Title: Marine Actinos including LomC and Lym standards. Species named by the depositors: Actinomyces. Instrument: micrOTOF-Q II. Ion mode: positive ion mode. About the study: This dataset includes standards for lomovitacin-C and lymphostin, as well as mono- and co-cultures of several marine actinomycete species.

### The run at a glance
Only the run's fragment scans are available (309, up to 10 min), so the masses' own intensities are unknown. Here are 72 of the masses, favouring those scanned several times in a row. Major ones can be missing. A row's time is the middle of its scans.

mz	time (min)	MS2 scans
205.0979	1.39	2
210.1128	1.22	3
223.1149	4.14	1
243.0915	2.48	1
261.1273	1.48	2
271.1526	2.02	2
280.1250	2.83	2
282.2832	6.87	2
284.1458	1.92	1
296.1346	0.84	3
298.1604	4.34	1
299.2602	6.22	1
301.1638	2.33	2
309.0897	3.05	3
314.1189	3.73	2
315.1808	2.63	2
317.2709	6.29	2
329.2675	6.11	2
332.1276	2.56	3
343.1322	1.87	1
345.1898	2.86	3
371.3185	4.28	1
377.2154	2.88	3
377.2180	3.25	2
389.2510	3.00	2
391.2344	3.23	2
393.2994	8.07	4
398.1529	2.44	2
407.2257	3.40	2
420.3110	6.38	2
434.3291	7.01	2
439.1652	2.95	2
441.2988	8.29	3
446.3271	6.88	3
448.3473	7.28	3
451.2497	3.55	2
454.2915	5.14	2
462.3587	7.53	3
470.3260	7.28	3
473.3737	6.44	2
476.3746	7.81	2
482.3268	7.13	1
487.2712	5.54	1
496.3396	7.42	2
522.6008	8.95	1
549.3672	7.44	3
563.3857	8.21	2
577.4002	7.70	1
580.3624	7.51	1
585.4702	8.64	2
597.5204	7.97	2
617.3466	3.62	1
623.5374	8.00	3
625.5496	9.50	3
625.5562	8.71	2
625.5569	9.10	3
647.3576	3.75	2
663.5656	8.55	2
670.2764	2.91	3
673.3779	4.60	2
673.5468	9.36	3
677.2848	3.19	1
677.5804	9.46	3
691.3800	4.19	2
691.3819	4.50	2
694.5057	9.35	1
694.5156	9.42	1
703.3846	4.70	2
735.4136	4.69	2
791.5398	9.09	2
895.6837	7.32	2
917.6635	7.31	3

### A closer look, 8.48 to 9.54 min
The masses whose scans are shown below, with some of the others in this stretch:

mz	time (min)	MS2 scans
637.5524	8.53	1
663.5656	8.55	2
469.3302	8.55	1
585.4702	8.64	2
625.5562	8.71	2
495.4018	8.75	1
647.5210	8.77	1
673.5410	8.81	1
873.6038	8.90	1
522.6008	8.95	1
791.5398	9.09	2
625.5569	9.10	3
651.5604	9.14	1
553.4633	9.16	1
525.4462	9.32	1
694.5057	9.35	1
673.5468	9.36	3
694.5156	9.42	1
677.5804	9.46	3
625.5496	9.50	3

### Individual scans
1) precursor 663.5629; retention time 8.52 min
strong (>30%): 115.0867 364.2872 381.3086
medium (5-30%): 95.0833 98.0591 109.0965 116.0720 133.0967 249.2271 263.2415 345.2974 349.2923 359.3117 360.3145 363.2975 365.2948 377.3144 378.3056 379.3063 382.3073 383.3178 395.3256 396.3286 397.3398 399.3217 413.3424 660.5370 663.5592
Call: By mass alone: 116.0720 C5H10NO2+, 115.0867 C5H11N2O+. No confident formula. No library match.

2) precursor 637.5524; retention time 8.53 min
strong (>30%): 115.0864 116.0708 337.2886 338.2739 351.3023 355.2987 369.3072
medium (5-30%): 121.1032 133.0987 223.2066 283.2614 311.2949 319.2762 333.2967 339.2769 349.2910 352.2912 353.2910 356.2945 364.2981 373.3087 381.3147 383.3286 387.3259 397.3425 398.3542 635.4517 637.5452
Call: Ion formula probably C38H73N2O5+. Confidence 0.61.
Candidates for C38H72N2O5 [M+H]+, with the chance of each: CCCCCCCCC=CCCCCCCCC(=O)OC(CCCCCCC)CCCCCCC(=O)NC(CCCN)C(=O)O: 0.22 | CCCCCCCC=CCCCCCCCC(=O)OC(CCCCCCCC)CCCCCCC(=O)NC(CCCN)C(=O)O: 0.18 | CCCCCCC=CCCCCCCCC(=O)OC(CCCCCCCC)CCCCCCCC(=O)NC(CCCN)C(=O)O: 0.07 | CCCCCC=CCCCCCCCC(=O)OC(CCCCCCCCC)CCCCCCCC(=O)NC(CCCN)C(=O)O: 0.06 | none of these: 0.47
Assigned peaks: 115.0864 C5H11N2O+ | 116.0708 C5H10NO2+ | 121.1032 C9H13+ | 133.0987 C5H13N2O2+ | 223.2066 C15H27O+ | 283.2614 C18H35O2+ | 311.2949 C20H39O2+ | 319.2762 C20H35N2O+ | 333.2967 C19H41O4+ | 349.2910 C26H37+ | 351.3023 C21H39N2O2+ | 355.2987 C20H39N2O3+ | 369.3072 C21H41N2O3+ | 373.3087 C20H41N2O4+ | 381.3147 C22H41N2O3+ | 383.3286 C22H43N2O3+ | 387.3259 C21H43N2O4+ | 397.3425 C23H45N2O3+ | 637.5452 C38H73N2O5+ (precursor)

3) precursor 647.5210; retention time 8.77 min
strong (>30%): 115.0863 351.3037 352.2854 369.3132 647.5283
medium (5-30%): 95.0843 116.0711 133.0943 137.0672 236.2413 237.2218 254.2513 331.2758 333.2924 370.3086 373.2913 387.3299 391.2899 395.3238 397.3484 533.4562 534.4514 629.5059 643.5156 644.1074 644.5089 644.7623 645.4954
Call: Losses from the precursor: H2O to 629.5059. By mass alone: 116.0711 C5H10NO2+, 115.0863 C5H11N2O+. No confident formula. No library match.

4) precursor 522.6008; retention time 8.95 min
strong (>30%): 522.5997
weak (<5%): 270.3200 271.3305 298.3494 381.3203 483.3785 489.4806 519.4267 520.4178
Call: Ion formula probably C36H76N+.

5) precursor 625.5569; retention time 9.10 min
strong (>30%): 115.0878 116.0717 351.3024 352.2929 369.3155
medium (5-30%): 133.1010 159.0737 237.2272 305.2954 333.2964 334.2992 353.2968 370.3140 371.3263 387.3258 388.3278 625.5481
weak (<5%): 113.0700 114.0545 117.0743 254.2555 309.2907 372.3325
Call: [M+H]+ of C37H72N2O5; a weak lead is CCCCCCCCCCCCCCCC(=O)OC(CCCCCCCCCCCCC)CC(=O)NC(CCCN)C(=O)O or something close to it. Confidence 0.51. Class: Carboxylic acids and derivatives.
Candidates for C37H72N2O5 [M+H]+, with the chance of each: CCCCCCCCCCCCCCCC(=O)OC(CCCCCCCCCCCCC)CC(=O)NC(CCCN)C(=O)O: 0.26 | CCCCCCCCCCCCCCCC(=O)OC(CCCCCCCC)CCCCCCC(=O)NC(CCCN)C(=O)O: 0.06 | none of these: 0.68
Assigned peaks: 113.0700 C5H9N2O+ | 114.0545 C5H8NO2+ | 115.0878 C5H11N2O+ | 116.0717 C5H10NO2+ | 133.1010 C10H13+ | 305.2954 C20H37N2+ | 309.2907 C19H37N2O+ | 333.2964 C19H41O4+ | 351.3024 C21H39N2O2+ | 369.3155 C21H41N2O3+ | 371.3263 C21H43N2O3+ | 387.3258 C21H43N2O4+ | 625.5481 C37H73N2O5+ (precursor)

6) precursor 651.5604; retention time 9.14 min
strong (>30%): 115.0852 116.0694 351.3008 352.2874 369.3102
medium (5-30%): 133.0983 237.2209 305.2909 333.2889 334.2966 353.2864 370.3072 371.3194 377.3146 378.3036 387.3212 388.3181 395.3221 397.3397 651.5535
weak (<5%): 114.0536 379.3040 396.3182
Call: By mass alone: 116.0694 C5H10NO2+, 115.0852 C5H11N2O+. No confident formula. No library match.

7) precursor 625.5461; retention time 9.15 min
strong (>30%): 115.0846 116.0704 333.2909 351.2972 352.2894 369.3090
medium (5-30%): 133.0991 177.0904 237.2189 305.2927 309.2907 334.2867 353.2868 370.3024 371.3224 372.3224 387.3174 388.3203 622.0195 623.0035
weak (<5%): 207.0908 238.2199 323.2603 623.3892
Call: Ion C37H73N2O5+, likely [M+H]+ of C37H72N2O5; structure open.

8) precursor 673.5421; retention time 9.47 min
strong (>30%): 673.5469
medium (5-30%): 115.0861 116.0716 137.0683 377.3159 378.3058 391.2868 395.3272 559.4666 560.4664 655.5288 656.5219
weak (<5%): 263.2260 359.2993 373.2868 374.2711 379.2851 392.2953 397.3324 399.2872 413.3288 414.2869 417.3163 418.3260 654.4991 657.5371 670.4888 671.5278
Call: Losses from the precursor: H2O to 655.5288. By mass alone: 116.0716 C5H10NO2+, 115.0861 C5H11N2O+. No confident formula. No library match.

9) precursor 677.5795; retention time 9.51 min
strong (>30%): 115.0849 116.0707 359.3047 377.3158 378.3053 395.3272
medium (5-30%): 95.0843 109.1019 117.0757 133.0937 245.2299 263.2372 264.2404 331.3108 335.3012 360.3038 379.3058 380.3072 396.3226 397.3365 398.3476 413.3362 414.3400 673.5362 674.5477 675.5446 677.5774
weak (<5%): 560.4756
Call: By mass alone: 116.0707 C5H10NO2+, 115.0849 C5H11N2O+, 109.1019 C8H13+. No confident formula. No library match.

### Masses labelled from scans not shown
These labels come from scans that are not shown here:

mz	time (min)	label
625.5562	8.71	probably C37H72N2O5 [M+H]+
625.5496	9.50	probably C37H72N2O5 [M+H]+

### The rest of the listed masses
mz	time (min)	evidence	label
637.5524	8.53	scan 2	tentatively C38H73N2O5+
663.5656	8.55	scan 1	not assigned
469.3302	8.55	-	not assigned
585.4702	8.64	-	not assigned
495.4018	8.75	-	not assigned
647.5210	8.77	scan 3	not assigned
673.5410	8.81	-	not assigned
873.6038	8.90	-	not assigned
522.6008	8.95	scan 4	tentatively C36H76N+
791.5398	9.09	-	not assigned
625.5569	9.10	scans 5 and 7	tentatively CCCCCCCCCCCCCCCC(=O)OC(CCCCCCCCCCCCC)CC(=O)NC(CCCN)C(=O)O or an isomer, C37H72N2O5 [M+H]+
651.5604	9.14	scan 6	not assigned
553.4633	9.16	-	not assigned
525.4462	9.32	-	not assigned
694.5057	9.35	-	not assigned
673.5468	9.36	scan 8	not assigned
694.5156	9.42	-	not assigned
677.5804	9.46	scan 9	not assigned